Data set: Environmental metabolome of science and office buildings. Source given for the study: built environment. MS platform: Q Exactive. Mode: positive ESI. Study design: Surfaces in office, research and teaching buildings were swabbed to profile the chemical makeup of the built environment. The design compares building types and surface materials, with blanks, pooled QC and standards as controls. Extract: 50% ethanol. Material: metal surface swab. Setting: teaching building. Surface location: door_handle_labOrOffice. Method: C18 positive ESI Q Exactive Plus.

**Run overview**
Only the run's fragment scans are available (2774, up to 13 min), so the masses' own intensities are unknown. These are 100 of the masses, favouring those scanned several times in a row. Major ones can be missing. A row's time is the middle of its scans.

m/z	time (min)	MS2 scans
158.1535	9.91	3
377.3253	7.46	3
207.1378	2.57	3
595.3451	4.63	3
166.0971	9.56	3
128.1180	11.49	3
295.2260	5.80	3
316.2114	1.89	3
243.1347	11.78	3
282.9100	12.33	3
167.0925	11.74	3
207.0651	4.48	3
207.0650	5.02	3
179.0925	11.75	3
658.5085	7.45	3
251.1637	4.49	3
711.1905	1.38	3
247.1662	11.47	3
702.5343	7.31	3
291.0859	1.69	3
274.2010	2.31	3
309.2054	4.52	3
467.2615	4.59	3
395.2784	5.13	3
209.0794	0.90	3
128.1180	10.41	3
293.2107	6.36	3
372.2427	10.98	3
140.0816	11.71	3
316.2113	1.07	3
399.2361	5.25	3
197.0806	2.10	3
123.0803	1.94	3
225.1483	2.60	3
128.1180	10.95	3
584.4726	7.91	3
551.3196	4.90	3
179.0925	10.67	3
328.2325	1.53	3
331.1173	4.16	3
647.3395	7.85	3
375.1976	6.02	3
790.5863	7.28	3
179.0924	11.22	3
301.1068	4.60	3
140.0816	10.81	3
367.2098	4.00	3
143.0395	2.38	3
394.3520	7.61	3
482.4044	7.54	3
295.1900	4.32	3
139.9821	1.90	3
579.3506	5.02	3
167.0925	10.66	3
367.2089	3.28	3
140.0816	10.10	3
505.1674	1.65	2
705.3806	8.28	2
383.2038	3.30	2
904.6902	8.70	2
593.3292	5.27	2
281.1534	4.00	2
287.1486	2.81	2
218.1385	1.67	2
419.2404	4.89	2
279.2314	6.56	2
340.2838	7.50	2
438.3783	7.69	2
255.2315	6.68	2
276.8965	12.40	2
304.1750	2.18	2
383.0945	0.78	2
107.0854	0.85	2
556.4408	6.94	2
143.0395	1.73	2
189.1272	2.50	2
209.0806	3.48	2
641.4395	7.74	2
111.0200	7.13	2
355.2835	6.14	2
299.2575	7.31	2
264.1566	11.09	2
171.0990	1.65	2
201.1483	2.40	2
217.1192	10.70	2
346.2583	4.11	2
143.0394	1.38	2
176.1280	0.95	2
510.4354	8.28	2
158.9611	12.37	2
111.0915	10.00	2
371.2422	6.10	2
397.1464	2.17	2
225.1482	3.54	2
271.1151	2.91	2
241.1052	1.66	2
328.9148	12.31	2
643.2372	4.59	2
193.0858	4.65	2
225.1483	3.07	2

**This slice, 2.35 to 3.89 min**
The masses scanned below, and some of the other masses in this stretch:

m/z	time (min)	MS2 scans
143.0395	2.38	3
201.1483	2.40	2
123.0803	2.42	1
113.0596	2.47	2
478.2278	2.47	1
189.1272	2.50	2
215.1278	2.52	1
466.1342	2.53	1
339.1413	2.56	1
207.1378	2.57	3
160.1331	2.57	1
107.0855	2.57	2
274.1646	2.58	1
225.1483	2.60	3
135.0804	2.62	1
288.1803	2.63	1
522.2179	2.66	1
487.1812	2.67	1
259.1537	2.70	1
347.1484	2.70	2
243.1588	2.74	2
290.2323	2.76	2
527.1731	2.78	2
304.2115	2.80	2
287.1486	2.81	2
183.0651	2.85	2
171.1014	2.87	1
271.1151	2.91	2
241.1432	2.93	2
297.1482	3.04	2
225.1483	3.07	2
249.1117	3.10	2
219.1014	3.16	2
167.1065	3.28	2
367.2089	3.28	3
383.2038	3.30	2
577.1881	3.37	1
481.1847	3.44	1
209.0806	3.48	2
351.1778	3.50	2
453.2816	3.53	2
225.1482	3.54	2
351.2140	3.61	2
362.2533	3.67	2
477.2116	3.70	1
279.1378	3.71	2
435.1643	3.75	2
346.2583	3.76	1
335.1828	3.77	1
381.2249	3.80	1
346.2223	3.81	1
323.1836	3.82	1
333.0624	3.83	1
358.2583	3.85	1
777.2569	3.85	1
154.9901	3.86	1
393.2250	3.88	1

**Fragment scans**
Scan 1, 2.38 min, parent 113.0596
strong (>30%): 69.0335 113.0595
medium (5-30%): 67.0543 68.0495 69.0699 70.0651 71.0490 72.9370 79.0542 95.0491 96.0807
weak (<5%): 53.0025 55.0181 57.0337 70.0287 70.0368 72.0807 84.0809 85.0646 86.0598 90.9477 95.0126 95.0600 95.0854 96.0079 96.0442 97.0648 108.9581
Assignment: Composition C6H9O2+; not identified further. Estimated probability 1.00.
Peaks:
57.0337 C3H5O+
67.0543 C5H7+
69.0335 C4H5O+
69.0699 C5H9+
71.0490 C4H7O+
85.0646 C5H9O+
95.0491 C6H7O+
113.0595 C6H9O2+ (precursor)
Structure candidates for C6H10O3 [M+H-H2O]+, most likely first:
(Hydroxyethyl)methacrylate, C=C(C)C(=O)OCCO (0.14)
something else (0.86)

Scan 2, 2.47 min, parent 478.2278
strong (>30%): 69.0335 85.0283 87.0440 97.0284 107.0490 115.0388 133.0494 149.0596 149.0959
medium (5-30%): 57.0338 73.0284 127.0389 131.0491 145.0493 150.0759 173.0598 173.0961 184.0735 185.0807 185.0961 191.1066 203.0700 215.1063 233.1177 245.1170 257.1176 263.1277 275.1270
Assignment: Level 2: C21H32O11 | [M+NH4]+ | CC(CCc1ccc(O)cc1)OC1OC(COC2OCC(O)(CO)C2O)C(O)C(O)C1O Stereochemistry is not determined.
Peaks:
57.0338 C3H5O+
69.0335 C4H5O+
73.0284 C3H5O2+
85.0283 C4H5O2+
87.0440 C4H7O2+
97.0284 C5H5O2+
107.0490 C7H7O+
115.0388 C5H7O3+
127.0389 C6H7O3+
131.0491 C9H7O+
133.0494 C5H9O4+
145.0493 C6H9O4+
149.0596 C9H9O2+
149.0959 C10H13O+
150.0759 C5H12NO4+
173.0598 C11H9O2+
173.0961 C12H13O+
185.0961 C13H13O+
191.1066 C12H15O2+
203.0700 C12H11O3+
215.1063 C14H15O2+
233.1177 C14H17O3+
245.1170 C15H17O3+

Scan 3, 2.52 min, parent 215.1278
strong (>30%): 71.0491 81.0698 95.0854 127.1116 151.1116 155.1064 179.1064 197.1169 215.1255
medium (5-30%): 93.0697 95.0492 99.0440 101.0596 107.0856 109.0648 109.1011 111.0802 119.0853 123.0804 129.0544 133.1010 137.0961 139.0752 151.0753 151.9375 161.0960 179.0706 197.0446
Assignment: Composition C11H19O4+; not identified further. Estimated probability 1.00.
Peaks:
71.0491 C4H7O+
81.0698 C6H9+
93.0697 C7H9+
95.0492 C6H7O+
95.0854 C7H11+
99.0440 C5H7O2+
101.0596 C5H9O2+
107.0856 C8H11+
109.0648 C7H9O+
109.1011 C8H13+
111.0802 C7H11O+
119.0853 C9H11+
123.0804 C8H11O+
127.1116 C8H15O+
129.0544 C6H9O3+
133.1010 C10H13+
137.0961 C9H13O+
139.0752 C8H11O2+
151.0753 C9H11O2+
151.1116 C10H15O+
155.1064 C9H15O2+
161.0960 C11H13O+
179.1064 C11H15O2+
197.1169 C11H17O3+
215.1255 C11H19O4+ (precursor)

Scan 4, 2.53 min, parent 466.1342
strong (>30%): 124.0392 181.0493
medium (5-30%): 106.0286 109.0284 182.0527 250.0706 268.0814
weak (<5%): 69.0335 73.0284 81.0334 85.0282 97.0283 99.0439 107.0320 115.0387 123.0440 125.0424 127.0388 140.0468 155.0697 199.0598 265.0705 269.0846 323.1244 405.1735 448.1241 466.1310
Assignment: Composition C21H24NO11+; not identified further. Estimated probability 1.00.
Peaks:
81.0334 C5H5O+
106.0286 C6H4NO+
109.0284 C6H5O2+
124.0392 C6H6NO2+
181.0493 C9H9O4+
250.0706 C12H12NO5+
268.0814 C12H14NO6+
466.1310 C21H24NO11+ (precursor)

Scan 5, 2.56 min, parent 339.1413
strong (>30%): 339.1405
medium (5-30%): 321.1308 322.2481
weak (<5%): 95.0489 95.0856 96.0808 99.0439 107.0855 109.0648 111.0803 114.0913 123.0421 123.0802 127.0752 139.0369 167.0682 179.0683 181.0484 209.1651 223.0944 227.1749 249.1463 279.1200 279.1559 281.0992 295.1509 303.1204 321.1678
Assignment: C15H24NaO7+; most likely C15H24O7 as [M+Na]+. No structure assigned. Estimated probability 0.94.
Peaks:
95.0489 C6H7O+
95.0856 C7H11+
99.0439 C5H7O2+
107.0855 C8H11+
109.0648 C7H9O+
111.0803 C7H11O+
123.0421 C5H8NaO2+
123.0802 C8H11O+
127.0752 C7H11O2+
139.0369 C5H8NaO3+
167.0682 C7H12NaO3+
179.0683 C8H12NaO3+
181.0484 C9H9O4+
223.0944 C10H16NaO4+
249.1463 C13H22NaO3+
279.1200 C13H20NaO5+
281.0992 C12H18NaO6+
295.1509 C14H24NaO5+
321.1308 C15H22NaO6+
339.1405 C15H24NaO7+ (precursor)

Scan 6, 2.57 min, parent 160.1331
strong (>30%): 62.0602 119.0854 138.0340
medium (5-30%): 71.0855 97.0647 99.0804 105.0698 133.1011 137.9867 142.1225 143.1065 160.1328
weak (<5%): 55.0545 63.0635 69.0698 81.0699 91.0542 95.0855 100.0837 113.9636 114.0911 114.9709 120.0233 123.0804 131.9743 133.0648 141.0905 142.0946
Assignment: Composition C8H18NO2+; not identified further. Estimated probability 1.00.
Peaks:
62.0602 C2H8NO+
71.0855 C5H11+
97.0647 C6H9O+
99.0804 C6H11O+
142.1225 C8H16NO+
143.1065 C8H15O2+
160.1328 C8H18NO2+ (precursor)

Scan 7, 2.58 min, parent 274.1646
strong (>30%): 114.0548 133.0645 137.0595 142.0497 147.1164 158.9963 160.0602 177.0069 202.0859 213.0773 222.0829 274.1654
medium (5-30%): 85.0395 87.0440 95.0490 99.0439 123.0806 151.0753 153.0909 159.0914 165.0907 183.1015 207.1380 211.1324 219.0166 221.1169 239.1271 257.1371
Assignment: Composition C13H24NO5+; not identified further. Estimated probability 0.93.
Peaks:
87.0440 C4H7O2+
95.0490 C6H7O+
99.0439 C5H7O2+
123.0806 C8H11O+
133.0645 C9H9O+
137.0595 C8H9O2+
147.1164 C11H15+
153.0909 C9H13O2+
160.0602 C6H10NO4+
165.0907 C10H13O2+
183.1015 C10H15O3+
211.1324 C12H19O3+
221.1169 C13H17O3+
239.1271 C13H19O4+
257.1371 C13H21O5+
274.1654 C13H24NO5+ (precursor)

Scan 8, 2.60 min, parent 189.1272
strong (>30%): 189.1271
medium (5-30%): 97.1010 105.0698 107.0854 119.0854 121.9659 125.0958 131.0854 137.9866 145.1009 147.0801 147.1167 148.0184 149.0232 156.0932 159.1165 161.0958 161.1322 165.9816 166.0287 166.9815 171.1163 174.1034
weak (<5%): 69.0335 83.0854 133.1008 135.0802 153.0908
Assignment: Composition C13H17O+; not identified further. Estimated probability 0.99.
Peaks:
69.0335 C4H5O+
83.0854 C6H11+
97.1010 C7H13+
105.0698 C8H9+
107.0854 C8H11+
119.0854 C9H11+
125.0958 C8H13O+
131.0854 C10H11+
133.1008 C10H13+
135.0802 C9H11O+
145.1009 C11H13+
147.0801 C10H11O+
147.1167 C11H15+
156.0932 C12H12+•
159.1165 C12H15+
161.0958 C11H13O+
161.1322 C12H17+
171.1163 C13H15+
174.1034 C12H14O+•
189.1271 C13H17O+ (precursor)

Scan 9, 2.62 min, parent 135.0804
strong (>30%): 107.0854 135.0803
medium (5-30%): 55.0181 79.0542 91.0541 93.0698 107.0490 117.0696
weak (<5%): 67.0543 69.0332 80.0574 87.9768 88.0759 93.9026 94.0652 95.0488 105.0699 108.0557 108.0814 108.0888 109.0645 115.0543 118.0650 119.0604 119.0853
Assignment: Composition C9H11O+; not identified further. Estimated probability 1.00.
Peaks:
55.0181 C3H3O+
79.0542 C6H7+
91.0541 C7H7+
93.0698 C7H9+
105.0699 C8H9+
107.0490 C7H7O+
107.0854 C8H11+
109.0645 C7H9O+
117.0696 C9H9+
135.0803 C9H11O+ (precursor)

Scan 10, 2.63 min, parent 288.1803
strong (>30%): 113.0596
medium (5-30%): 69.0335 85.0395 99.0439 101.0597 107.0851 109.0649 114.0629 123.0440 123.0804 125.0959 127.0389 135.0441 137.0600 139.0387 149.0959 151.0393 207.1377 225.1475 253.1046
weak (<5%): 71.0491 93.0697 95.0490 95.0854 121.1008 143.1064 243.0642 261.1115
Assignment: C14H26NO5+; most likely C14H22O5 as [M+NH4]+. No structure assigned. Estimated probability 0.97.
Peaks:
69.0335 C4H5O+
71.0491 C4H7O+
93.0697 C7H9+
95.0490 C6H7O+
99.0439 C5H7O2+
101.0597 C5H9O2+
107.0851 C8H11+
109.0649 C7H9O+
113.0596 C6H9O2+
121.1008 C9H13+
123.0440 C7H7O2+
123.0804 C8H11O+
125.0959 C8H13O+
127.0389 C6H7O3+
135.0441 C8H7O2+
137.0600 C8H9O2+
139.0387 C7H7O3+
143.1064 C8H15O2+
149.0959 C10H13O+
151.0393 C8H7O3+
207.1377 C13H19O2+
225.1475 C13H21O3+

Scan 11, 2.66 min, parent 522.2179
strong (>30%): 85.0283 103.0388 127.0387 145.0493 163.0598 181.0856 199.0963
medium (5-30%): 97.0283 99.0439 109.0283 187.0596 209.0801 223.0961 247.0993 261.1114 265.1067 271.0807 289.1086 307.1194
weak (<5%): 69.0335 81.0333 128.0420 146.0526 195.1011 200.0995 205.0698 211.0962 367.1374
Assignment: C22H36NO13+; most likely C22H32O13 as [M+NH4]+. No structure assigned. Estimated probability 0.99.
Peaks:
69.0335 C4H5O+
85.0283 C4H5O2+
97.0283 C5H5O2+
99.0439 C5H7O2+
103.0388 C4H7O3+
109.0283 C6H5O2+
127.0387 C6H7O3+
145.0493 C6H9O4+
163.0598 C6H11O5+
181.0856 C10H13O3+
187.0596 C8H11O5+
199.0963 C10H15O4+
205.0698 C8H13O6+
209.0801 C11H13O4+
223.0961 C12H15O4+
261.1114 C15H17O4+
265.1067 C14H17O5+
271.0807 C12H15O7+

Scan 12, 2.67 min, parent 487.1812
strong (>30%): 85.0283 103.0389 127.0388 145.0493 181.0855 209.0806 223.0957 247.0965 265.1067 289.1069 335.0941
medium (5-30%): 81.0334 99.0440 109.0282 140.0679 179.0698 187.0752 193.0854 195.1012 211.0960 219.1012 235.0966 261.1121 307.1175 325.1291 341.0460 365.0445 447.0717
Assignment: Appears at about the same time as scan 11, and the two masses fit one molecule, C22H32O13, as [M+NH4]+ there and [M+H-H2O]+ here. The ion is then C22H31O12+.
Peaks:
81.0334 C5H5O+
85.0283 C4H5O2+
99.0440 C5H7O2+
103.0389 C4H7O3+
109.0282 C6H5O2+
127.0388 C6H7O3+
145.0493 C6H9O4+
179.0698 C10H11O3+
181.0855 C10H13O3+
187.0752 C12H11O2+
193.0854 C11H13O3+
195.1012 C11H15O3+
209.0806 C11H13O4+
211.0960 C11H15O4+
219.1012 C13H15O3+
223.0957 C12H15O4+
235.0966 C13H15O4+
247.0965 C14H15O4+
261.1121 C15H17O4+
265.1067 C14H17O5+
289.1069 C16H17O5+
307.1175 C16H19O6+

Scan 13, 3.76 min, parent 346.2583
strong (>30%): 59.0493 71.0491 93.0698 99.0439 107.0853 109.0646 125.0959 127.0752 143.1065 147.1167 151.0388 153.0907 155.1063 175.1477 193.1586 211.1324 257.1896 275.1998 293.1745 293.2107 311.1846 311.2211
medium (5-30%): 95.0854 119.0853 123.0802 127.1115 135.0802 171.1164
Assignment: C18H36NO5+; most likely C18H32O5 as [M+NH4]+. No structure assigned. Estimated probability 0.87.
Peaks:
59.0493 C3H7O+
71.0491 C4H7O+
93.0698 C7H9+
95.0854 C7H11+
99.0439 C5H7O2+
107.0853 C8H11+
109.0646 C7H9O+
119.0853 C9H11+
123.0802 C8H11O+
125.0959 C8H13O+
127.0752 C7H11O2+
127.1115 C8H15O+
135.0802 C9H11O+
143.1065 C8H15O2+
147.1167 C11H15+
151.0388 C8H7O3+
153.0907 C9H13O2+
155.1063 C9H15O2+
171.1164 C13H15+
175.1477 C13H19+
257.1896 C18H25O+
275.1998 C18H27O2+
293.2107 C18H29O3+
311.2211 C18H31O4+

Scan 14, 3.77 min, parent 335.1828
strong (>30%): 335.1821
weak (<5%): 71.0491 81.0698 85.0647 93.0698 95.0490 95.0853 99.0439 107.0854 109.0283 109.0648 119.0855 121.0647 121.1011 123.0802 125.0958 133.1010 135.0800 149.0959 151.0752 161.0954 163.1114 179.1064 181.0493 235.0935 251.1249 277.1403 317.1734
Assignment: C17H28NaO5+; most likely C17H28O5 as [M+Na]+. No structure assigned. Estimated probability 0.79.
Peaks:
71.0491 C4H7O+
81.0698 C6H9+
85.0647 C5H9O+
93.0698 C7H9+
95.0490 C6H7O+
95.0853 C7H11+
99.0439 C5H7O2+
107.0854 C8H11+
109.0283 C6H5O2+
109.0648 C7H9O+
119.0855 C9H11+
121.0647 C8H9O+
121.1011 C9H13+
123.0802 C8H11O+
125.0958 C8H13O+
133.1010 C10H13+
135.0800 C9H11O+
149.0959 C10H13O+
151.0752 C9H11O2+
161.0954 C11H13O+
163.1114 C11H15O+
179.1064 C11H15O2+
181.0493 C9H9O4+
235.0935 C11H16NaO4+
251.1249 C12H20NaO4+
277.1403 C14H22NaO4+
335.1821 C17H28NaO5+ (precursor)

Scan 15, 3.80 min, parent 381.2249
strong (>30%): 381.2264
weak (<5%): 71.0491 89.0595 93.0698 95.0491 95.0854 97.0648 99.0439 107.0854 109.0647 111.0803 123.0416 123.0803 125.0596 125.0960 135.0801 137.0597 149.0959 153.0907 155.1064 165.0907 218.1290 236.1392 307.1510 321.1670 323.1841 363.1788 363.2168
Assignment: Low-mass fragments fit 155.1064 C9H15O2+, 149.0959 C10H13O+, 137.0597 C8H9O2+, 135.0801 C9H11O+, 125.0960 C8H13O+, 125.0596 C7H9O2+, 123.0803 C8H11O+, 111.0803 C7H11O+, 109.0647 C7H9O+, 107.0854 C8H11+, 99.0439 C5H7O2+, 97.0648 C6H9O+, 95.0854 C7H11+, 95.0491 C6H7O+, 93.0698 C7H9+, 89.0595 C4H9O2+, 71.0491 C4H7O+.

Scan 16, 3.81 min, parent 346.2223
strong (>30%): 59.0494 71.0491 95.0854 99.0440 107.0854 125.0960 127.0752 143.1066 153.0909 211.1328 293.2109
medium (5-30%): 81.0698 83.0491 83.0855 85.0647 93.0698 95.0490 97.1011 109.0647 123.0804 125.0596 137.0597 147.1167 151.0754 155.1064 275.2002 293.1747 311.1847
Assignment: C17H32NO6+; most likely C17H28O6 as [M+NH4]+. No structure assigned. Estimated probability 0.85.
Peaks:
59.0494 C3H7O+
71.0491 C4H7O+
81.0698 C6H9+
83.0491 C5H7O+
83.0855 C6H11+
85.0647 C5H9O+
93.0698 C7H9+
95.0490 C6H7O+
95.0854 C7H11+
97.1011 C7H13+
99.0440 C5H7O2+
107.0854 C8H11+
109.0647 C7H9O+
123.0804 C8H11O+
125.0596 C7H9O2+
125.0960 C8H13O+
127.0752 C7H11O2+
137.0597 C8H9O2+
143.1066 C8H15O2+
147.1167 C11H15+
151.0754 C9H11O2+
153.0909 C9H13O2+
155.1064 C9H15O2+
211.1328 C12H19O3+
293.1747 C17H25O4+
311.1847 C17H27O5+

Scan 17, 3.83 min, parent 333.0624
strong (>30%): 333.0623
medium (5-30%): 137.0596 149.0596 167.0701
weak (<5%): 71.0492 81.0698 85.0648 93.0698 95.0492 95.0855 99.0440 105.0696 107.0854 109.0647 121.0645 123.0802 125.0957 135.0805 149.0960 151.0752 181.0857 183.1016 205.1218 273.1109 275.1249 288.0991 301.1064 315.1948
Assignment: Likely Sulfadimethoxine, COc1cc(NS(=O)(=O)c2ccc(N)cc2)nc(OC)n1 (C12H14N4O4S, [M+Na]+). Another ion of the same compound would help confirm this. Estimated probability 0.73.
Peaks:
71.0492 C4H7O+
81.0698 C6H9+
85.0648 C5H9O+
93.0698 C7H9+
95.0492 C6H7O+
95.0855 C7H11+
99.0440 C5H7O2+
105.0696 C8H9+
107.0854 C8H11+
109.0647 C7H9O+
121.0645 C8H9O+
123.0802 C8H11O+
125.0957 C8H13O+
135.0805 C9H11O+
137.0596 C8H9O2+
149.0596 C9H9O2+
149.0960 C10H13O+
151.0752 C9H11O2+
167.0701 C9H11O3+
181.0857 C10H13O3+
183.1016 C11H14NNa+•
333.0623 C12H14N4NaO4S+ (precursor)

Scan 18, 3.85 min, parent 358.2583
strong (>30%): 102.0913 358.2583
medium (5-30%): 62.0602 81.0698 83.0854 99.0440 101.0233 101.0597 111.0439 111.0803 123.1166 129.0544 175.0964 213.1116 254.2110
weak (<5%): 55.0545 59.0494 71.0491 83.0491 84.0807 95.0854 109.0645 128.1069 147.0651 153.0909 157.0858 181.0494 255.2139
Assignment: Best ion formula, uncertain: C19H36NO5+. This scan alone may not settle the call. Estimated probability 0.79.
Peaks:
55.0545 C4H7+
62.0602 C2H8NO+
71.0491 C4H7O+
81.0698 C6H9+
83.0854 C6H11+
95.0854 C7H11+
99.0440 C5H7O2+
101.0233 C4H5O3+
101.0597 C5H9O2+
102.0913 C5H12NO+
111.0439 C6H7O2+
111.0803 C7H11O+
123.1166 C9H15+
128.1069 C7H14NO+
129.0544 C6H9O3+
153.0909 C9H13O2+
157.0858 C8H13O3+
175.0964 C8H15O4+
181.0494 C9H9O4+
213.1116 C11H17O4+
254.2110 C15H28NO2+
358.2583 C19H36NO5+ (precursor)

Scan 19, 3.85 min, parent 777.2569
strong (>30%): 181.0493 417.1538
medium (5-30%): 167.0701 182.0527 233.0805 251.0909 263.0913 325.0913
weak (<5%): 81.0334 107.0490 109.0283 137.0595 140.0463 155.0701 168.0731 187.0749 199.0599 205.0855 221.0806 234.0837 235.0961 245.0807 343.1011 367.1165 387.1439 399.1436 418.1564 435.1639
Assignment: C37H45O18+; most likely C37H44O18 as [M+H]+. No structure assigned. Estimated probability 0.82.
Peaks:
81.0334 C5H5O+
167.0701 C9H11O3+
181.0493 C9H9O4+
199.0599 C9H11O5+
221.0806 C12H13O4+
233.0805 C13H13O4+
235.0961 C13H15O4+
251.0909 C13H15O5+
263.0913 C14H15O5+
325.0913 C15H17O8+
417.1538 C22H25O8+
435.1639 C22H27O9+

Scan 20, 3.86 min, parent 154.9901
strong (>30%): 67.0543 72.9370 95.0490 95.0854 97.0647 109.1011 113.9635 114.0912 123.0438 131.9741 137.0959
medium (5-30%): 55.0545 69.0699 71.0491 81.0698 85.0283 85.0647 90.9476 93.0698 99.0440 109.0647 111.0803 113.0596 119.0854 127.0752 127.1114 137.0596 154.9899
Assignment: Probably not a sample metabolite as such: iron adduct ion, FeC4H7N2O+. This scan alone may not settle the call. Estimated probability 0.87.

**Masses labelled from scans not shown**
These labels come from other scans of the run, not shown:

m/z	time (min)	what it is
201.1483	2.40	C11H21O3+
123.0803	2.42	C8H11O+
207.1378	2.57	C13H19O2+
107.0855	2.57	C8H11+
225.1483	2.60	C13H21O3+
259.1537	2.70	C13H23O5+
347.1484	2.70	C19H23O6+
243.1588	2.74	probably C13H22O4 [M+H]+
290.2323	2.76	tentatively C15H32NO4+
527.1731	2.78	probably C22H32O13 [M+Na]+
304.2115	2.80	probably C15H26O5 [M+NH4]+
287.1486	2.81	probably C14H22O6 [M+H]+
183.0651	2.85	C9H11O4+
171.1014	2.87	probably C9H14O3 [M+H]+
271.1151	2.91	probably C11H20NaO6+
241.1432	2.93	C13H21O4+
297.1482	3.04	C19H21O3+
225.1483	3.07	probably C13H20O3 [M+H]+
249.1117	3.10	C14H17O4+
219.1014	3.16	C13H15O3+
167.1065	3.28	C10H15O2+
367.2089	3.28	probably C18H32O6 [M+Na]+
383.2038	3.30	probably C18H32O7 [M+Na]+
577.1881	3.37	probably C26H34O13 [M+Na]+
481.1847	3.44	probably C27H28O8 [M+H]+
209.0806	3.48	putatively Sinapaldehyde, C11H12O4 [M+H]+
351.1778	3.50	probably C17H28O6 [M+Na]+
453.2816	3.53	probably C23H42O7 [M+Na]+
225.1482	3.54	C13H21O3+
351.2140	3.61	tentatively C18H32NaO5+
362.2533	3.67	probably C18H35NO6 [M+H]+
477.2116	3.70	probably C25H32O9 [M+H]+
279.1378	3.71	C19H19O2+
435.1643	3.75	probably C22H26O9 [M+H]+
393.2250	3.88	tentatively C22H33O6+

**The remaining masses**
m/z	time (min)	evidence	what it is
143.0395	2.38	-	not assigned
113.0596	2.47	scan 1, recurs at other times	C6H9O2+ (perhaps background, or a peak's tail)
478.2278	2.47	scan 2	putatively CC(CCc1ccc(O)cc1)OC1OC(COC2OCC(O)(CO)C2O)C(O)C(O)C1O or an isomer, C21H32O11 [M+NH4]+
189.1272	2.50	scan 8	C13H17O+
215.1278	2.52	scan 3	C11H19O4+
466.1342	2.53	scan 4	C21H24NO11+
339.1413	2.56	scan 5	probably C15H24O7 [M+Na]+
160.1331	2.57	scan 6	C8H18NO2+
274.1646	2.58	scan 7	C13H24NO5+
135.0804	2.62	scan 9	C9H11O+
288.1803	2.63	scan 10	probably C14H22O5 [M+NH4]+
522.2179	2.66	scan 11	probably C22H32O13 [M+NH4]+
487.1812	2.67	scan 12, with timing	probably [M+H-H2O]+ of the molecule that gives 522.2179 (C22H32O13)
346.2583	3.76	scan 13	probably C18H32O5 [M+NH4]+
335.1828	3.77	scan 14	probably C17H28O5 [M+Na]+
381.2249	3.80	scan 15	not assigned
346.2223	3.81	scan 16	probably C17H28O6 [M+NH4]+
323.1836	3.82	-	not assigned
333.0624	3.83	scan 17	likely Sulfadimethoxine, C12H14N4O4S [M+Na]+, often an added standard
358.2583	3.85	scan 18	tentatively C19H36NO5+
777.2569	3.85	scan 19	probably C37H44O18 [M+H]+
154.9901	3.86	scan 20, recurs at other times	probably an iron adduct ion (perhaps background, or a peak's tail)

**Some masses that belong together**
- At 2.66 min, 2 masses probably come from one molecule, C22H32O13: 522.2179 [M+NH4]+ and 487.1812 [M+H-H2O]+.